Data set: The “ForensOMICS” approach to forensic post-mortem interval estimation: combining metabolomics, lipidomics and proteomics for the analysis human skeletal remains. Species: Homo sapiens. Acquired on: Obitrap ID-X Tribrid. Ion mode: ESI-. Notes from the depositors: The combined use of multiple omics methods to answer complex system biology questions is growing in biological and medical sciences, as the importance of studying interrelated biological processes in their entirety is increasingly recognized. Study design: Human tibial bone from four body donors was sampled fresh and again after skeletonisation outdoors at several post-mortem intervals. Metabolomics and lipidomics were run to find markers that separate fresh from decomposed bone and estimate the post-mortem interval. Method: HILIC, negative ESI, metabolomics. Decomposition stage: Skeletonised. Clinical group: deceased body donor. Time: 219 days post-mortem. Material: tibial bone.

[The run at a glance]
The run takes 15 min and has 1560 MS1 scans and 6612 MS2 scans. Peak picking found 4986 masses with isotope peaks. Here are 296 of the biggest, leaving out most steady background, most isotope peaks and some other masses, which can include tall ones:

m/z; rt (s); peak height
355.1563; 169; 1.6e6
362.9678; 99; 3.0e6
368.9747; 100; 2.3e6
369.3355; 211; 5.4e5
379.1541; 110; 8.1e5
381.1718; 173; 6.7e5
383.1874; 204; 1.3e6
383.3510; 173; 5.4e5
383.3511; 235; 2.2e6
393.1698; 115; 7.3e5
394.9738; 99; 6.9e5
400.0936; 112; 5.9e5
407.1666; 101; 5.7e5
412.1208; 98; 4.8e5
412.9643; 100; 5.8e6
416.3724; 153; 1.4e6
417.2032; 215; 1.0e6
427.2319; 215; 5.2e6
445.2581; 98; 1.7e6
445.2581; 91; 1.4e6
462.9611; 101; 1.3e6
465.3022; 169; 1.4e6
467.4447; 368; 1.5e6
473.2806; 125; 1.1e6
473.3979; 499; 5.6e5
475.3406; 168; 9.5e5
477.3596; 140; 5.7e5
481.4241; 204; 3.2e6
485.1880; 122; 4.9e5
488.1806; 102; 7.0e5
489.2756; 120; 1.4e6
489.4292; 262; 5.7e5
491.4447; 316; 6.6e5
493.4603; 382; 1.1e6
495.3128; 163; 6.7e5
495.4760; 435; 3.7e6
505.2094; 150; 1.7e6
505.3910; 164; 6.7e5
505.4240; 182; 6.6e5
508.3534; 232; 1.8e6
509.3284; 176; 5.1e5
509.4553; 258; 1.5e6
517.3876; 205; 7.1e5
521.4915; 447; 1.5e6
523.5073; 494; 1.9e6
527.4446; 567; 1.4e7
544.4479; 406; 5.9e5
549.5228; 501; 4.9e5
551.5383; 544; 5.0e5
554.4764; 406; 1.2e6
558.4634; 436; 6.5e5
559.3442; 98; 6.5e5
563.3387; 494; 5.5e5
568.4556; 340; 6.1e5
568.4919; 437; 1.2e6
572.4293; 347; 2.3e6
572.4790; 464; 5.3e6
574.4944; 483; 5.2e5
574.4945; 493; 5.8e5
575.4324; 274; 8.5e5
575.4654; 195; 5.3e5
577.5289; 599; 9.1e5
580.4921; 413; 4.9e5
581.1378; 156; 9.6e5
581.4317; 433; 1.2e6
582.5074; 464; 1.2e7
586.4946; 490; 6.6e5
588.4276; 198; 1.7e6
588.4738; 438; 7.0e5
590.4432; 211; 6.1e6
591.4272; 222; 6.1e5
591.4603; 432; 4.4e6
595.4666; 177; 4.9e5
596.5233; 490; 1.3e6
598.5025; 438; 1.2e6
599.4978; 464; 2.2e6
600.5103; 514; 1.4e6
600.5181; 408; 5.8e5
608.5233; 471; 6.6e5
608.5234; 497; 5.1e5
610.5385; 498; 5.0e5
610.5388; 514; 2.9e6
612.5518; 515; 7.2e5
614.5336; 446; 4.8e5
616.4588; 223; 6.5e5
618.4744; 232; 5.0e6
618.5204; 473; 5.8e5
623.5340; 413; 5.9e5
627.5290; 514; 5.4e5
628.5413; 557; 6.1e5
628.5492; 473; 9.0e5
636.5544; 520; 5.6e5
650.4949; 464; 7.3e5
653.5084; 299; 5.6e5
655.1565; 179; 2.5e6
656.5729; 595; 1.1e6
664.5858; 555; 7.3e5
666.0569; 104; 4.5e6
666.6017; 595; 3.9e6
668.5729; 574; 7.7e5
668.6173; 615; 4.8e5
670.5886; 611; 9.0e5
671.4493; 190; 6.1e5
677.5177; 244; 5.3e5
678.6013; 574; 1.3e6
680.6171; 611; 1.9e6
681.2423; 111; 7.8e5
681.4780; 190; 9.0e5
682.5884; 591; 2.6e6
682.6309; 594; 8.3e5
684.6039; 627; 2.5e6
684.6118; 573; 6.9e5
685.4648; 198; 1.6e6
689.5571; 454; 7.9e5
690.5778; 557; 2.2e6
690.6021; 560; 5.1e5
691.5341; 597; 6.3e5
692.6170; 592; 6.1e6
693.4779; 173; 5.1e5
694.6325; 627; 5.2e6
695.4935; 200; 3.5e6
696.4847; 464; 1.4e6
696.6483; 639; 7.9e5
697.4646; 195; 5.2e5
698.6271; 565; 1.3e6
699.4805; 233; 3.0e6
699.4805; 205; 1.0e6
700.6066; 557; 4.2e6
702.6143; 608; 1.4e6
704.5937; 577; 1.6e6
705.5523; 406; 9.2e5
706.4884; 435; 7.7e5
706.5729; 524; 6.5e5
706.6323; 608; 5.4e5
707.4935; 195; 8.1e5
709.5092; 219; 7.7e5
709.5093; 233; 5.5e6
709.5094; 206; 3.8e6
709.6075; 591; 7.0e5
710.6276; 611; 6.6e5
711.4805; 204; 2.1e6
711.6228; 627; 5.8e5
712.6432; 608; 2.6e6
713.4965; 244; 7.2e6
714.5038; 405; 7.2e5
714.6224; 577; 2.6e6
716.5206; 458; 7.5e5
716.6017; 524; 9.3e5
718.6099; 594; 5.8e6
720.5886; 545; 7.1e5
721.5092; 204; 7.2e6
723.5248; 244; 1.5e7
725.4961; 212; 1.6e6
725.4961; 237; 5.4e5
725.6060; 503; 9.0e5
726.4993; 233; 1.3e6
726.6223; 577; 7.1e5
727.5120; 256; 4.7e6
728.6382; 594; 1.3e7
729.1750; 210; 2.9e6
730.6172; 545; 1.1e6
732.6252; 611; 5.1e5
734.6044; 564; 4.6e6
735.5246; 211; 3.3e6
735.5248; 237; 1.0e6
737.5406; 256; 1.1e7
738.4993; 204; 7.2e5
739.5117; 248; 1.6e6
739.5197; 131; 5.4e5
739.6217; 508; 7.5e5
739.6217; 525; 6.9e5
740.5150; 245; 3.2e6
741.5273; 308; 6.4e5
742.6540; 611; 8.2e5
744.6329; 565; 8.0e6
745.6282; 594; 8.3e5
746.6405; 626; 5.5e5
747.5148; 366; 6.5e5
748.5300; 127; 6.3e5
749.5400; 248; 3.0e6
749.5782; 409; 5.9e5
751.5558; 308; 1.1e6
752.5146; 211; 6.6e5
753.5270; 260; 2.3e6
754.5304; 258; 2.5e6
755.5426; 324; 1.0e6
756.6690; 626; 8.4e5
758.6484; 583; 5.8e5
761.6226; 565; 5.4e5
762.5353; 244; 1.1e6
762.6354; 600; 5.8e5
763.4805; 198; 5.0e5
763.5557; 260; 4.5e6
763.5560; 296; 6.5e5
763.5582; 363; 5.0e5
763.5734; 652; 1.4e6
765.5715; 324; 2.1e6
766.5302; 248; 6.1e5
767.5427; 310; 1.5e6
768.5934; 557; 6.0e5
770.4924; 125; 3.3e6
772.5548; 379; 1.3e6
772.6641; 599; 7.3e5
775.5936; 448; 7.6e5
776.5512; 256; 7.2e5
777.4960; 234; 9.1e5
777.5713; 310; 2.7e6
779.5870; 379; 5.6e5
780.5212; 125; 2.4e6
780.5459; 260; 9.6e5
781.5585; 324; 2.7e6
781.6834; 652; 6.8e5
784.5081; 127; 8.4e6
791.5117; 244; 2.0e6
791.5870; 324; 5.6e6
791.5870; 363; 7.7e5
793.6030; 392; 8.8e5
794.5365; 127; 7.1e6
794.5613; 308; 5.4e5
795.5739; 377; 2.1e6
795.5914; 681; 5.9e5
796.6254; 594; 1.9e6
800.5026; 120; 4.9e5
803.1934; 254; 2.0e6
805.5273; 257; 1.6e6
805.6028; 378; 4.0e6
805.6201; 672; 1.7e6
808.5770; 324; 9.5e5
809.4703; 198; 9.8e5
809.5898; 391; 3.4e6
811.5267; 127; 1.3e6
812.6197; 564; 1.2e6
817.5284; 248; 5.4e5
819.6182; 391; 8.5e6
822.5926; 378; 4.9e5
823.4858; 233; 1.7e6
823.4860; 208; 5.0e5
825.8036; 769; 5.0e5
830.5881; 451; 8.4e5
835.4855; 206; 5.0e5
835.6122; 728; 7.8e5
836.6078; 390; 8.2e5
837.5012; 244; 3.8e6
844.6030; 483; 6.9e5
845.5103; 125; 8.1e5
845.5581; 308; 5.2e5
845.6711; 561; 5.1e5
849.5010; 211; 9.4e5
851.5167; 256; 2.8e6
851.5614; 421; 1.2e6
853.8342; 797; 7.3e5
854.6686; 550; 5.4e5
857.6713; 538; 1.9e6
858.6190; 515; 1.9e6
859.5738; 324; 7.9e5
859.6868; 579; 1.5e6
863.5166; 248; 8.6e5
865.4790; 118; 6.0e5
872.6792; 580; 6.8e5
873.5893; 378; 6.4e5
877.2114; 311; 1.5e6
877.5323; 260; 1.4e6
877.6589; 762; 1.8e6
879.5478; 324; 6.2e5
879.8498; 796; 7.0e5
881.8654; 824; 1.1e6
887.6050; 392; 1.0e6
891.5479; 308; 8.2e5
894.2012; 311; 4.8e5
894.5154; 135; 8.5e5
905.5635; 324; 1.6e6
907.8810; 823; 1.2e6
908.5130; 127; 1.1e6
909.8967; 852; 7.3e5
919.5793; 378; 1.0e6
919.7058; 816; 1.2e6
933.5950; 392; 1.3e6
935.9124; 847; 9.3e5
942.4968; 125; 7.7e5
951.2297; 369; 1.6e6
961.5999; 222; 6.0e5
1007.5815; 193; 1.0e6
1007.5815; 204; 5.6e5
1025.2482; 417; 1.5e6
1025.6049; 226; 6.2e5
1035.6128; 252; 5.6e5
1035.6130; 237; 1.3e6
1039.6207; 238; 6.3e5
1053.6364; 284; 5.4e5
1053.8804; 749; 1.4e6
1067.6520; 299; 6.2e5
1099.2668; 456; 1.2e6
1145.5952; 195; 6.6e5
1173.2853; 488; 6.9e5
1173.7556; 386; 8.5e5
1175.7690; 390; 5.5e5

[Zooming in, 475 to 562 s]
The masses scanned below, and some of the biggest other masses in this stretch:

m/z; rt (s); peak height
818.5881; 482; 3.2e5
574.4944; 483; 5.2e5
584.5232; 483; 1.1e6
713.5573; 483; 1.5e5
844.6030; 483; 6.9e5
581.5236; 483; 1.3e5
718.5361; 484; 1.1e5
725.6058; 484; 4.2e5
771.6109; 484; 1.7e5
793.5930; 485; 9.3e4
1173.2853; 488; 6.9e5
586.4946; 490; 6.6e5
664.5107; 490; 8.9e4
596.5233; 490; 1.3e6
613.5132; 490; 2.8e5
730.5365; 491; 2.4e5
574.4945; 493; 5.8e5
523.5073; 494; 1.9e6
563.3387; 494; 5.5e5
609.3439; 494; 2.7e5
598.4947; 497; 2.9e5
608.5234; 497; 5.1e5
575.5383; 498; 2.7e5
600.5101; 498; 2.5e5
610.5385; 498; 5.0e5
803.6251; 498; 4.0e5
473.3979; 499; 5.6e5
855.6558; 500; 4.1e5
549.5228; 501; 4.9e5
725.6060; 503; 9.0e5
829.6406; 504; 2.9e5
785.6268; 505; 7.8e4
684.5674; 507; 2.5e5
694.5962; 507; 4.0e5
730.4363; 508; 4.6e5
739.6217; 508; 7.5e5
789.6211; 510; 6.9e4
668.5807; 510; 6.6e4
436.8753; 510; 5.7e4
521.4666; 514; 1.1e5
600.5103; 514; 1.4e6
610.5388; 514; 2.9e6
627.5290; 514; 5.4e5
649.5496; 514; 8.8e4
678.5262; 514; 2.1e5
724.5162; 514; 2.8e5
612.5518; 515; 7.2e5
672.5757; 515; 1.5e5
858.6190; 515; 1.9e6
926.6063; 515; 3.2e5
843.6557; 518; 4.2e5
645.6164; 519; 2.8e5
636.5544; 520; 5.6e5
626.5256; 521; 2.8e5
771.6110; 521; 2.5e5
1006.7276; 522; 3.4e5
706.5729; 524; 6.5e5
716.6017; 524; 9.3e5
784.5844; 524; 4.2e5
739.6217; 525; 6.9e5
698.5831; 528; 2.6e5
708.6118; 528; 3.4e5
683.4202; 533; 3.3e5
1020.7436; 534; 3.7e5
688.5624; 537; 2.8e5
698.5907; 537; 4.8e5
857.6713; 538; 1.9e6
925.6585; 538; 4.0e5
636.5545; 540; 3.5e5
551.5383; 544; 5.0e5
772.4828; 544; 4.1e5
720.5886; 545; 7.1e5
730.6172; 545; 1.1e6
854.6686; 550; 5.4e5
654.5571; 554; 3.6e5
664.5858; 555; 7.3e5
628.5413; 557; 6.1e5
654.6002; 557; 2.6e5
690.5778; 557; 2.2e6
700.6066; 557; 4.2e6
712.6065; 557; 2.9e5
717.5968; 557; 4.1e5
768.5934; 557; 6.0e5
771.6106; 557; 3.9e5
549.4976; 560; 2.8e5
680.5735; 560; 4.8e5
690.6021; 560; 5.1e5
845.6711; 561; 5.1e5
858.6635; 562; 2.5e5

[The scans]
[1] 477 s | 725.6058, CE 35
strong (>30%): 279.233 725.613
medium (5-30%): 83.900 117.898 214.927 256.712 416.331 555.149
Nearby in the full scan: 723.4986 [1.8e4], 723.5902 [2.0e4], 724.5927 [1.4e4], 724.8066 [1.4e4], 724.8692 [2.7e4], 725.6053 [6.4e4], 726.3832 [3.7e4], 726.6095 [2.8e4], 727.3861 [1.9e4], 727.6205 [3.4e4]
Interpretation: Ion formula probably C47H81O5-.
Peak formulas, by exact mass: 725.613 = C47H81O5- precursor | 279.233 = C18H31O2-

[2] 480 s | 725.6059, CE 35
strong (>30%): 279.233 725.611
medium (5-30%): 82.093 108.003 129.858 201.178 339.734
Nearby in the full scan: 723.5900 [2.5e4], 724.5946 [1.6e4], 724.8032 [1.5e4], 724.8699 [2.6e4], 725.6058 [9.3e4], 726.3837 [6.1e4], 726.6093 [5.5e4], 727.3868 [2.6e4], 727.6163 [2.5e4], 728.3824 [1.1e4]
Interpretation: Ion formula probably C47H81O5-.
Peak formulas, by exact mass: 725.611 = C47H81O5- precursor | 279.233 = C18H31O2-

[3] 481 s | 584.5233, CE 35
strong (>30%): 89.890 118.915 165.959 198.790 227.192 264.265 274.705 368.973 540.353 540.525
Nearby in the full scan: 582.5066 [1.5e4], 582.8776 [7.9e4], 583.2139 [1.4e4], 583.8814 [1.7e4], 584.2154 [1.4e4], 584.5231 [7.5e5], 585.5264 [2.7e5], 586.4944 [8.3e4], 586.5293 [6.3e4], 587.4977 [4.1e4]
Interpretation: Reads as inorganic or metal-containing ion. (p = 0.65)

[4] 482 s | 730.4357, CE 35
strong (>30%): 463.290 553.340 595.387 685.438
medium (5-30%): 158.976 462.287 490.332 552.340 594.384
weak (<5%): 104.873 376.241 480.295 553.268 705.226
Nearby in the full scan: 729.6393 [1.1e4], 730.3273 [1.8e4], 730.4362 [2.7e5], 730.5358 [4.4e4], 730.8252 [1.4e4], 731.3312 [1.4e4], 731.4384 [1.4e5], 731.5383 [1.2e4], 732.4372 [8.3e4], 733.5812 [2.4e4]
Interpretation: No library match. Ranked ion formulas (unconfirmed): C37H64NO13- 0.41.

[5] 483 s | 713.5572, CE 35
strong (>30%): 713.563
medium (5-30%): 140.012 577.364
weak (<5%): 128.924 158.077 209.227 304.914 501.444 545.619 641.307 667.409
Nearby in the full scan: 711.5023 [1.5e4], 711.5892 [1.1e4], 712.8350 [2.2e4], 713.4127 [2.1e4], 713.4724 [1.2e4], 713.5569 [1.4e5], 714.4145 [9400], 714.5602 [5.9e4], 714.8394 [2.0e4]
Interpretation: Ion formula probably C41H78ClN2O5-. Another ion of the same compound would help confirm this. (p = 0.57).
Peak formulas, by exact mass: 713.563 = C41H78ClN2O5- precursor | 501.444 = C31H62ClO2- | 209.227 = C15H29- | 140.012 = C3H7ClNO3-

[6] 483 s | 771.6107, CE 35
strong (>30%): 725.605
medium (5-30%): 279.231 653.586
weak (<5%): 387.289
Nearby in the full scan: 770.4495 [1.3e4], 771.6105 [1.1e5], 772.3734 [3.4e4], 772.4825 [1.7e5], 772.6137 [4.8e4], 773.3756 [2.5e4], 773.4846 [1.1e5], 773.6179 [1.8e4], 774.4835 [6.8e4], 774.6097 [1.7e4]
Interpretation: Ion formula probably C48H83O7-. Another ion of the same compound would help confirm this. (p = 0.69).
Peak formulas, by exact mass: 725.605 = C47H81O5- (CH2O2 lost) | 653.586 = C44H77O3- | 279.231 = C18H31O2-

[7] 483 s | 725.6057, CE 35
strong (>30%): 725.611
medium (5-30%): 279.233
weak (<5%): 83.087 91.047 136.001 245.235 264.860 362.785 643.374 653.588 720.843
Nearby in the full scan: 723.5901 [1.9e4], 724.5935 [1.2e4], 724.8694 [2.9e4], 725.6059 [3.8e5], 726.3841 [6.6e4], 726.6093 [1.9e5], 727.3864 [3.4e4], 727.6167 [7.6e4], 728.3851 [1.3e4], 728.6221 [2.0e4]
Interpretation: Ion formula probably C47H81O5-.
Peak formulas, by exact mass: 725.611 = C47H81O5- precursor | 653.588 = C44H77O3- (C3H4O2 lost) | 279.233 = C18H31O2- | 83.087 = C6H11-

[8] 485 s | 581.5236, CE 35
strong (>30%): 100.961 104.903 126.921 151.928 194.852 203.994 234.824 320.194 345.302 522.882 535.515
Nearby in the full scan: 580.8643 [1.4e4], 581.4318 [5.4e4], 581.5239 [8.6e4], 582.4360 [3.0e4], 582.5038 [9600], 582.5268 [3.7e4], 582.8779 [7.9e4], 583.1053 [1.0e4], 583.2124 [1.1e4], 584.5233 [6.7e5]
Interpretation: Reads as inorganic or metal-containing ion. (p = 0.65)

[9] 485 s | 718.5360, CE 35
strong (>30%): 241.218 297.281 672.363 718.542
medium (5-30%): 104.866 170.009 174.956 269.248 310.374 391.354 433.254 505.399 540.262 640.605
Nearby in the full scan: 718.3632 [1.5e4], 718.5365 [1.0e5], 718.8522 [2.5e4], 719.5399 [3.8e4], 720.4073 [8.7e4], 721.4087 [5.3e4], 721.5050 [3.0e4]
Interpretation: C39H77NO8P-; most likely C39H78NO8P as [M-H]-. No structure assigned. (p = 0.92).
Peak formulas, by exact mass: 718.542 = C39H77NO8P- precursor | 505.399 = C28H58O5P- | 391.354 = C26H47O2- | 297.281 = C19H37O2- | 269.248 = C17H33O2- | 241.218 = C15H29O2- | 170.009 = C6H4NO5-

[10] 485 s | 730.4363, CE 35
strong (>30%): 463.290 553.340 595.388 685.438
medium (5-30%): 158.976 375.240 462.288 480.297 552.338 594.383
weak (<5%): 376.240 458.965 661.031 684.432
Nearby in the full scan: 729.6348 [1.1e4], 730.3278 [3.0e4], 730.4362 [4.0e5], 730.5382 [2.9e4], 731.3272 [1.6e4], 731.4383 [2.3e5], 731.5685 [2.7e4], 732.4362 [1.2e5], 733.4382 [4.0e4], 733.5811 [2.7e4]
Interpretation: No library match. Ranked ion formulas (unconfirmed): C37H64NO13- 0.56. Assuming C37H64NO13-: fragments: 684.432 C36H62NO11-, 595.388 C33H55O9-, 553.340 C30H49O9-, 552.338 C26H50NO11-, 480.297 C26H42NO7-, 463.290 C23H43O9-, 462.288 C26H40NO6-.

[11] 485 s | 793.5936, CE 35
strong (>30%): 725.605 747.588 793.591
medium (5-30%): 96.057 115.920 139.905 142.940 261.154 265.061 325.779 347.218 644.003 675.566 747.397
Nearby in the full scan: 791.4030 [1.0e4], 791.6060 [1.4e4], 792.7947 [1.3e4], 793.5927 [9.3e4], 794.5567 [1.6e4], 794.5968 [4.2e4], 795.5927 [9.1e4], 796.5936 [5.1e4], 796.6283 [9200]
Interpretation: Ion formula probably C48H82NaO7-. Another ion of the same compound would help confirm this. (p = 0.54).
Peak formulas, by exact mass: 793.591 = C48H82NaO7- precursor | 747.588 = C47H80NaO5- (CH2O2 lost)

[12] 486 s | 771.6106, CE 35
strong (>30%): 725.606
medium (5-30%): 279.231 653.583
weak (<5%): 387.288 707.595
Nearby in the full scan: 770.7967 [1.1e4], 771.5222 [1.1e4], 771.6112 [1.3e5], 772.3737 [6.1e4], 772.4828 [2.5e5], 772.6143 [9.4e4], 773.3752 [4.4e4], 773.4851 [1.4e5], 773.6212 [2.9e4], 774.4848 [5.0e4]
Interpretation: Ion formula probably C48H83O7-. Another ion of the same compound would help confirm this. (p = 0.69).
Peak formulas, by exact mass: 725.606 = C47H81O5- (CH2O2 lost) | 653.583 = C44H77O3- | 279.231 = C18H31O2-

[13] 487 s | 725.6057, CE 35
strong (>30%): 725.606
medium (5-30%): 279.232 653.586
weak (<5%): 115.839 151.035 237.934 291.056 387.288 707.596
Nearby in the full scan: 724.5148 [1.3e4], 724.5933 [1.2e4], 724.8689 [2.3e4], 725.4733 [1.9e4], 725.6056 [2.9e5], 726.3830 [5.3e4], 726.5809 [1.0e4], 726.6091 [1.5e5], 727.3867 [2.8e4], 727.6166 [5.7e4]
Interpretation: Ion formula probably C47H81O5-.
Peak formulas, by exact mass: 725.606 = C47H81O5- precursor | 707.596 = C47H79O4- (H2O lost) | 653.586 = C44H77O3- (C3H4O2 lost) | 387.288 = C25H39O3- | 279.232 = C18H31O2-

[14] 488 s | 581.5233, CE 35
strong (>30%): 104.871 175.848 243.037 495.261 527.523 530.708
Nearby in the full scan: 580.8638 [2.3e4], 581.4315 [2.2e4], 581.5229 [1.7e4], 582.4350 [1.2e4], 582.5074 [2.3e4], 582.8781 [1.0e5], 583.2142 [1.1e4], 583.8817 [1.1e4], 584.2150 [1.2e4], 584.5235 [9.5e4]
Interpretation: Reads as inorganic or metal-containing ion. (p = 0.65) The spectrum may be mixed.

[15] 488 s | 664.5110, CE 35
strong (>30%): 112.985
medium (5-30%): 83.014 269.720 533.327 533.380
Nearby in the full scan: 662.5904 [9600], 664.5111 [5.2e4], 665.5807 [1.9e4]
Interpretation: Ion formula probably C37H71NNaO7-. Another ion of the same compound would help confirm this. (p = 0.66).
Peak formulas, by exact mass: 533.380 = C30H54NaO6- | 112.985 = C2H2NaO4- | 83.014 = C4H3O2-

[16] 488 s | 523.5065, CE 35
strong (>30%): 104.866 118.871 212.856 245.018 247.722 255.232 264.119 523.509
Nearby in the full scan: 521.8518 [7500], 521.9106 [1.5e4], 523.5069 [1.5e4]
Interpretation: Ion formula C34H67O3-; adduct and structure open. A better scan would help confirm this. Some main peaks are unassigned, so the spectrum may be mixed.

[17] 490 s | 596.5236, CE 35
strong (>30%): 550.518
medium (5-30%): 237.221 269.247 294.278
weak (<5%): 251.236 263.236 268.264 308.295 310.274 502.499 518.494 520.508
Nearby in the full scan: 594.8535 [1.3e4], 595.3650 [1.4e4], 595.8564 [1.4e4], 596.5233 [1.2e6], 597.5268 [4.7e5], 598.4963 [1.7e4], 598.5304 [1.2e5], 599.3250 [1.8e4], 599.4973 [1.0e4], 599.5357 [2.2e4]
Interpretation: [M+HCOO]- of C35H69NO3. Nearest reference: Cer 35:1;O2; the fit is partial.
Peak formulas, by exact mass: 550.518 = C35H68NO3- (CH2O2 lost) | 502.499 = C34H64NO- (C2H6O4 lost) | 310.274 = C19H36NO2- | 294.278 = C19H36NO- | 269.247 = C17H33O2- | 268.264 = C17H34NO- | 263.236 = C18H31O- | 251.236 = C17H31O- | 237.221 = C16H29O-

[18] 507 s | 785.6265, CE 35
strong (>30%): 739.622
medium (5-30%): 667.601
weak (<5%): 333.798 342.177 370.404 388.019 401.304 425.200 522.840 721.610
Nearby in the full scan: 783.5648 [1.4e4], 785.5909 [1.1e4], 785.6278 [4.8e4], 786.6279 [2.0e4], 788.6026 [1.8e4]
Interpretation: Ion formula C49H85O7-; adduct and structure open. (p = 0.99).
Peak formulas, by exact mass: 739.622 = C48H83O5- (CH2O2 lost) | 721.610 = C48H81O4- (CH2O2 + H2O lost) | 667.601 = C45H79O3- | 401.304 = C26H41O3-

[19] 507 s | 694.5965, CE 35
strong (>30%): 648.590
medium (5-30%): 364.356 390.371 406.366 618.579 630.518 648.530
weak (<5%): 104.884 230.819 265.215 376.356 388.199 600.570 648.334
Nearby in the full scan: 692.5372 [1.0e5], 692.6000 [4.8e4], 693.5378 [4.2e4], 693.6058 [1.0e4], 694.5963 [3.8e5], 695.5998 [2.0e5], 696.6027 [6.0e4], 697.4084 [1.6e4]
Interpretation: Ion formula C42H80NO6-; adduct and structure open. (p = 1.00).
Peak formulas, by exact mass: 648.590 = C41H78NO4- (CH2O2 lost) | 618.579 = C40H76NO3- (C2H4O3 lost) | 406.366 = C26H48NO2- | 390.371 = C26H48NO- | 376.356 = C25H46NO- | 364.356 = C24H46NO-

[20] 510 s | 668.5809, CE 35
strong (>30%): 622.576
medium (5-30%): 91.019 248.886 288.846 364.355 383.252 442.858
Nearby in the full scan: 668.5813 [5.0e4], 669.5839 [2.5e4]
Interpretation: Ion formula probably C40H78NO6-. (p = 0.67).
Peak formulas, by exact mass: 622.576 = C39H76NO4- (CH2O2 lost) | 364.355 = C24H46NO-

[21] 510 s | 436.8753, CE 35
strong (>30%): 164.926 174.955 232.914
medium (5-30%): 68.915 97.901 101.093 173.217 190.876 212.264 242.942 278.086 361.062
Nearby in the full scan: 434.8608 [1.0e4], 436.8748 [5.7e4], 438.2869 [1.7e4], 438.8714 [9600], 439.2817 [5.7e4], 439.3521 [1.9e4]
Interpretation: Reads as inorganic or metal-containing ion. (p = 0.65)

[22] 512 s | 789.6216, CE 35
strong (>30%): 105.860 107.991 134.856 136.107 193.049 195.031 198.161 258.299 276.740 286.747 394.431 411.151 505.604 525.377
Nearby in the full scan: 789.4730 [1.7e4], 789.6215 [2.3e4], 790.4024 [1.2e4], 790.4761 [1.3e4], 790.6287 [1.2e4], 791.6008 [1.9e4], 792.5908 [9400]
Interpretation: Ion formula C48H85O8-; adduct and structure open. A better scan would help confirm this. Some main peaks are unassigned, so the spectrum may be mixed.

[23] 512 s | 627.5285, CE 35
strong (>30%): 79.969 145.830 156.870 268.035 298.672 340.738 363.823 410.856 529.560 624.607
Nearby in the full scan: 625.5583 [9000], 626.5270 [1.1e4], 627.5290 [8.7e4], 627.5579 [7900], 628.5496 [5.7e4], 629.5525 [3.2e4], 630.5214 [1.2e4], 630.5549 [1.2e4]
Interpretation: Reads as inorganic or metal-containing ion. (p = 0.65)

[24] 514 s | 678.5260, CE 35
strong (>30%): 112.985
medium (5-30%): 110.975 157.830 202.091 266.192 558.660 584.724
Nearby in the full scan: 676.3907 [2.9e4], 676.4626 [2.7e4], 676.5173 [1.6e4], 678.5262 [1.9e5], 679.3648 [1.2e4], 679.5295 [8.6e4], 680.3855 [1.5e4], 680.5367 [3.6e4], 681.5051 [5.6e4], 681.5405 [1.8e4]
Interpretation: Ion formula C38H73NNaO7-; adduct and structure open. Another ion of the same compound would help confirm this. (p = 0.98).
Peak formulas, by exact mass: 266.192 = C19H24N- | 112.985 = C2H2NaO4-

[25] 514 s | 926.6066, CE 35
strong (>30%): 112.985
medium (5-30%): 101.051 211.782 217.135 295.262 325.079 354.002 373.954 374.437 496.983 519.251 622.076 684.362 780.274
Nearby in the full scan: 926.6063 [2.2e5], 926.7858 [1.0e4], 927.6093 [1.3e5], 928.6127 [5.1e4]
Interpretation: Ion formula C48H90NNaO12P-; adduct and structure open. Another ion of the same compound would help confirm this. (p = 0.98).
Peak formulas, by exact mass: 112.985 = C2H2NaO4-

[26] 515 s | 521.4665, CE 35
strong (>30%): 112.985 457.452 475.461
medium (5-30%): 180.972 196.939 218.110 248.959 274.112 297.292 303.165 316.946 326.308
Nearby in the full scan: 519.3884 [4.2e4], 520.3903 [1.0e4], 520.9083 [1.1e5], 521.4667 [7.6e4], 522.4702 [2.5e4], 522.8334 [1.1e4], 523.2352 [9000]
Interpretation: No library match. Formula: undetermined. Neutral losses: CH2O2 to 475.461, CH2O2 + H2O to 457.452. The spectrum may be mixed.

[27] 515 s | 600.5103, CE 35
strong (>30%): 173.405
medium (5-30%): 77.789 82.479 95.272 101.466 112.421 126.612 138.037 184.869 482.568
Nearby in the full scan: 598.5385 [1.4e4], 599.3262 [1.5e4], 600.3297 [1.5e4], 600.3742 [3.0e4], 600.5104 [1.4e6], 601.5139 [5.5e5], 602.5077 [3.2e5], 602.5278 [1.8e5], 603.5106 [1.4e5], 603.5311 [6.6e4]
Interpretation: Ion formula probably C36H71ClNO3-. Another ion of the same compound would help confirm this. Some main peaks are unassigned, so the spectrum may be mixed.

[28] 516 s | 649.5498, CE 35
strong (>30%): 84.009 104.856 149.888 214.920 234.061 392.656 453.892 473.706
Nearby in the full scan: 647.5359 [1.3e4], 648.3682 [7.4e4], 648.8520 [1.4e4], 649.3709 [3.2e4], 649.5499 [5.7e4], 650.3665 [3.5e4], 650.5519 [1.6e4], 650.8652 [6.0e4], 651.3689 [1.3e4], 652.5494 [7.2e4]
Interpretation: Reads as inorganic or metal-containing ion. (p = 0.65)

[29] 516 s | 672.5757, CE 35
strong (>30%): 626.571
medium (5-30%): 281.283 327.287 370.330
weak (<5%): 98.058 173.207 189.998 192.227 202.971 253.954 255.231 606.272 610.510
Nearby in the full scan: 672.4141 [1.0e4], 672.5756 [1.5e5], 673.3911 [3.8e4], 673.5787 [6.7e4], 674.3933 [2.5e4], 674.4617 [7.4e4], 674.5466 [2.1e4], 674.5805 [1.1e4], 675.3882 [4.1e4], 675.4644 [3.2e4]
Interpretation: Ion formula C39H78NO7-; adduct and structure open. (p = 1.00). Class: Sphingolipids.
Peak formulas, by exact mass: 626.571 = C38H76NO5- (CH2O2 lost) | 370.330 = C22H44NO3- | 327.287 = C20H39O3- | 281.283 = C19H37O- | 255.231 = C16H31O2-

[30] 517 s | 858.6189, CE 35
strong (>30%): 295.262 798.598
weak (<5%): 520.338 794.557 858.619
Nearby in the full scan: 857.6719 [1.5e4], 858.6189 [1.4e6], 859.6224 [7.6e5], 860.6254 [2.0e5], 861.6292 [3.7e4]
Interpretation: Level 3: PC 19:1_19:1 | C46H88NO8P | [M+HCOO]-.
Peak formulas, by exact mass: 858.619 = C47H89NO10P- precursor | 798.598 = C45H85NO8P- (C2H4O2 lost) | 295.262 = C19H35O2-

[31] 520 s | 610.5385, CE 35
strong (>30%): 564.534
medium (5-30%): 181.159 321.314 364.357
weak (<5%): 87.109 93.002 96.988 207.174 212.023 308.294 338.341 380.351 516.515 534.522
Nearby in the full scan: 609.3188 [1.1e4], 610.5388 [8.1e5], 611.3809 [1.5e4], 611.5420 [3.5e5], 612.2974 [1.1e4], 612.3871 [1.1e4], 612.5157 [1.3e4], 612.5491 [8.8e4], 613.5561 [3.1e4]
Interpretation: Appears at about the same time as scan 27, and together they fit one molecule, C36H71NO3, as [M+Cl]- there and [M+HCOO]- here. So this ion is probably C37H72NO5-.
Peak formulas, by exact mass: 564.534 = C36H70NO3- (CH2O2 lost) | 534.522 = C35H68NO2- (C2H4O3 lost) | 364.357 = C24H46NO- | 321.314 = C22H41O- | 181.159 = C12H21O-

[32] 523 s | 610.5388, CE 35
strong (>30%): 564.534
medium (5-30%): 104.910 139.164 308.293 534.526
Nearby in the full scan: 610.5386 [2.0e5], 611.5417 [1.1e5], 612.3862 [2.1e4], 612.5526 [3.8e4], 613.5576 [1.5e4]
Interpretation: Appears at about the same time as scan 27, and together they fit one molecule, C36H71NO3, as [M+Cl]- there and [M+HCOO]- here. The ion is then C37H72NO5-.
Peak formulas, by exact mass: 564.534 = C36H70NO3- (CH2O2 lost) | 534.526 = C35H68NO2- (C2H4O3 lost) | 308.293 = C20H38NO-

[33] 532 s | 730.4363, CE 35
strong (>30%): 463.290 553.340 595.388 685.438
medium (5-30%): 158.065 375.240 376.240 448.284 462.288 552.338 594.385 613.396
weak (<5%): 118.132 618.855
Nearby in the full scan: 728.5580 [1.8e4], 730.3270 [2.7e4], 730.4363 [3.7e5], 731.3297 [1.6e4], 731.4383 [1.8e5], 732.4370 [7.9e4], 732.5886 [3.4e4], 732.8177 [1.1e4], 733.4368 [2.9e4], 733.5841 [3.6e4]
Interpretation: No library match. Ranked ion formulas (unconfirmed): C37H64NO13- 0.22.

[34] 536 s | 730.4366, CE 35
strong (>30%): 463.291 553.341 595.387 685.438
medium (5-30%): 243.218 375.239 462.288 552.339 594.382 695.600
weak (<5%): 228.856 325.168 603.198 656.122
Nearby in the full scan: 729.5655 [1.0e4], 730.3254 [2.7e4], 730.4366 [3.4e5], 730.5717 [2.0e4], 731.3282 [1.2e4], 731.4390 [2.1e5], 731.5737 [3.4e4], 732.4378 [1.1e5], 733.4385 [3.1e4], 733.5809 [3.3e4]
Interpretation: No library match. Ranked ion formulas (unconfirmed): C37H64NO13- 0.20.

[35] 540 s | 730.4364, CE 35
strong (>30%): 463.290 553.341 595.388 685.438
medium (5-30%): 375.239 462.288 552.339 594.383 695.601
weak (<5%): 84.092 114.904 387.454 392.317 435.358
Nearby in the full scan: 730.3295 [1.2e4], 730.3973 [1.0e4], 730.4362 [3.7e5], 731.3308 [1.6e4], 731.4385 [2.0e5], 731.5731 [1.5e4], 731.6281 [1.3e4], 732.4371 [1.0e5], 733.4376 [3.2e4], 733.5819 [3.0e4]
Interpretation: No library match. Ranked ion formulas (unconfirmed): C37H64NO13- 0.21.

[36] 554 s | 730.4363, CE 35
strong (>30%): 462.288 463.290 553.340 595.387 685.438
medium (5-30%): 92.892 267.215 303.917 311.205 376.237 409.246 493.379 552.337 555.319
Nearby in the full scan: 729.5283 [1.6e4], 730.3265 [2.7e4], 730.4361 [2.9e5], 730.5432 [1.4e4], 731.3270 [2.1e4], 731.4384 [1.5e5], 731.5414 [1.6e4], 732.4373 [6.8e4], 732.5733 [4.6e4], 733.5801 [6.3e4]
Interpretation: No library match. Ranked ion formulas (unconfirmed): C37H64NO13- 0.44.

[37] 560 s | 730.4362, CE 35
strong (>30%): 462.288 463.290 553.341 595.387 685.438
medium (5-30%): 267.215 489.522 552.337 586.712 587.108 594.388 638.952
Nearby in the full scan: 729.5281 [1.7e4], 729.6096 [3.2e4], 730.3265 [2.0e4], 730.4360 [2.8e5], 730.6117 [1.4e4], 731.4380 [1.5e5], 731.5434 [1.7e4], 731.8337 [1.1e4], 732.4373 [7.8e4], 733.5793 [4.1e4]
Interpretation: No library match. Ranked ion formulas (unconfirmed): C37H64NO13- 0.59. Assuming C37H64NO13-: fragment formulas: 595.387 C33H55O9-, 594.388 C29H56NO11-, 553.341 C30H49O9-, 552.337 C26H50NO11-, 463.290 C23H43O9-, 462.288 C26H40NO6-.

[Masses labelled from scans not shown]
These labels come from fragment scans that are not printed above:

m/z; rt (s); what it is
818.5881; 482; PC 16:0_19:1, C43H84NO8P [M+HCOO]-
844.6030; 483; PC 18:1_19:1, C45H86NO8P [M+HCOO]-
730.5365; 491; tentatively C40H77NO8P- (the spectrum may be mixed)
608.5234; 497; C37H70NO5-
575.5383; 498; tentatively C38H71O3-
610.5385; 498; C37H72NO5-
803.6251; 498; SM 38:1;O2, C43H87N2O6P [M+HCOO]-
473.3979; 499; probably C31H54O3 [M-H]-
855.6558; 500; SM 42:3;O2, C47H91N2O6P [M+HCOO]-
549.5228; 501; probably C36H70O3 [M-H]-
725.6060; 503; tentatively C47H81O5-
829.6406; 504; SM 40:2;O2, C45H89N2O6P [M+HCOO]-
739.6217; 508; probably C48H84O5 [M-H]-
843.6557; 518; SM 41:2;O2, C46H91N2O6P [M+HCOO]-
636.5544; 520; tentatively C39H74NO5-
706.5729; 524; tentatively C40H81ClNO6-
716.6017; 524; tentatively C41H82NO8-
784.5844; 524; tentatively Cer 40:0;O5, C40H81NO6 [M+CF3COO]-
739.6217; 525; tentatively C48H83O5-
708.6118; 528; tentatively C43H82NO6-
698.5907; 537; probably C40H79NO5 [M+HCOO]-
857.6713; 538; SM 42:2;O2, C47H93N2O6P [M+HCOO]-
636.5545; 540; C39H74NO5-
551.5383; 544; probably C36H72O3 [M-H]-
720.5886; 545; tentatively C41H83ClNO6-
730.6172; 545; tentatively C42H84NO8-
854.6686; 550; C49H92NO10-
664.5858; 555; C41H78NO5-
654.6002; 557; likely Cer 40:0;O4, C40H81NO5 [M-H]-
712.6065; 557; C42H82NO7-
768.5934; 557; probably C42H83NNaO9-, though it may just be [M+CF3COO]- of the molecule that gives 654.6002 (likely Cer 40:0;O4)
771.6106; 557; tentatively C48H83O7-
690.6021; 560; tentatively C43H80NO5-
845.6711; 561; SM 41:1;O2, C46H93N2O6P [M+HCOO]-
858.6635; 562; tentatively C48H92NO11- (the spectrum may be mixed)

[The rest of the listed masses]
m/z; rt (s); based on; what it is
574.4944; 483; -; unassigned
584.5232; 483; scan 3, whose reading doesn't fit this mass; unassigned
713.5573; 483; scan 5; tentatively C41H78ClN2O5-
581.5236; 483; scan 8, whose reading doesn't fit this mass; unassigned
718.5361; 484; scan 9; probably C39H78NO8P [M-H]-
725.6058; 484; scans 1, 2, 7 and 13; tentatively C47H81O5-
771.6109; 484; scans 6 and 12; tentatively C48H83O7-
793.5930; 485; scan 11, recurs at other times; tentatively C48H82NaO7- (perhaps background, or a peak's tail)
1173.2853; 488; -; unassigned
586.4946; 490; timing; probably [M+Cl]- of the molecule that gives 596.5233 (tentatively Cer 35:1;O2 or an isomer)
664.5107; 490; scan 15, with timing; probably [M+HCOO+HCOONa]- of the molecule that gives 596.5233 (tentatively Cer 35:1;O2 or an isomer)
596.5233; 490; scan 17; tentatively Cer 35:1;O2 or an isomer, C35H69NO3 [M+HCOO]-
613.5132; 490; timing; probably [M+NO3]- of the molecule that gives 596.5233 (tentatively Cer 35:1;O2 or an isomer)
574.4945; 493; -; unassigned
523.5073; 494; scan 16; probably C34H67O3- (the spectrum may be mixed)
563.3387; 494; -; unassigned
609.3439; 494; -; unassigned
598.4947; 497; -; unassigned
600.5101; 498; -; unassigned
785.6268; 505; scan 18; C49H85O7-
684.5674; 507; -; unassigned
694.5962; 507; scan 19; C42H80NO6-
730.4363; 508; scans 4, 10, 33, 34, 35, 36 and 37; unassigned
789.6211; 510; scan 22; probably C48H85O8- (the spectrum may be mixed)
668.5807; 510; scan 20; tentatively C40H78NO6-
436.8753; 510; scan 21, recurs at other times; probably an inorganic or metal-containing ion (perhaps background, or a peak's tail)
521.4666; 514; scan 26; unassigned
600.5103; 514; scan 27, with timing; probably [M+Cl]- of the molecule that gives 610.5388 (C36H71NO3)
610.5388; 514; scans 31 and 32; C37H72NO5-, which with 600.5103, 627.5290 and 678.5262 fits [M+HCOO]- of C36H71NO3
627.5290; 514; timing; probably [M+NO3]- of the molecule that gives 610.5388 (C36H71NO3)
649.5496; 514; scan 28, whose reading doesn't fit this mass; unassigned
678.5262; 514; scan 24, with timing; probably [M+HCOO+HCOONa]- of the molecule that gives 610.5388 (C36H71NO3)
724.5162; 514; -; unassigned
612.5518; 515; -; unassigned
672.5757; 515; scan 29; C39H78NO7-
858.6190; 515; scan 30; PC 19:1_19:1, C46H88NO8P [M+HCOO]-
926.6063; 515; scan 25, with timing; probably [M+HCOO+HCOONa]- of the molecule that gives 858.6190 (PC 19:1_19:1)
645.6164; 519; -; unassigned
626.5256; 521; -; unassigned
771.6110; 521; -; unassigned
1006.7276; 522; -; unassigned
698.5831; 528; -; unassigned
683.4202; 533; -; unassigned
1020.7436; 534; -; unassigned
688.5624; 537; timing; probably [M+Cl]- of the molecule that gives 698.5907 (C40H79NO5)
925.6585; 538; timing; probably [M+HCOO+HCOONa]- of the molecule that gives 857.6713 (SM 42:2;O2)
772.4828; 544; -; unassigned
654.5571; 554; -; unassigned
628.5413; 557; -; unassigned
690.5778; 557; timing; probably [M+Cl]- of the molecule that gives 654.6002 (likely Cer 40:0;O4)
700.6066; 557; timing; probably [M+HCOO]- of the molecule that gives 654.6002 (likely Cer 40:0;O4)
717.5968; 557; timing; probably [M+NO3]- of the molecule that gives 654.6002 (likely Cer 40:0;O4)
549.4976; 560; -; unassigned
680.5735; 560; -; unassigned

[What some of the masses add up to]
- At 490 s, 4 masses probably come from one molecule, tentatively Cer 35:1;O2 or an isomer (C35H69NO3): 596.5233 [M+HCOO]-, 586.4946 [M+Cl]-, 613.5132 [M+NO3]- and 664.5107 [M+HCOO+HCOONa]-.
- At 514 s, 4 masses probably come from one molecule, C36H71NO3: 610.5388 [M+HCOO]-, 600.5103 [M+Cl]-, 627.5290 [M+NO3]- and 678.5262 [M+HCOO+HCOONa]-.
- At 515 s, 2 masses probably come from one molecule, PC 19:1_19:1 (C46H88NO8P): 858.6190 [M+HCOO]- and 926.6063 [M+HCOO+HCOONa]-.
- At 537 s, 2 masses probably come from one molecule, C40H79NO5: 698.5907 [M+HCOO]- and 688.5624 [M+Cl]-.
- At 538 s, 2 masses probably come from one molecule, SM 42:2;O2 (C47H93N2O6P): 857.6713 [M+HCOO]- and 925.6585 [M+HCOO+HCOONa]-.
- At 557 s, 4 masses probably come from one molecule, likely Cer 40:0;O4 (C40H81NO5): 654.6002 [M-H]-, 700.6066 [M+HCOO]-, 690.5778 [M+Cl]- and 717.5968 [M+NO3]-.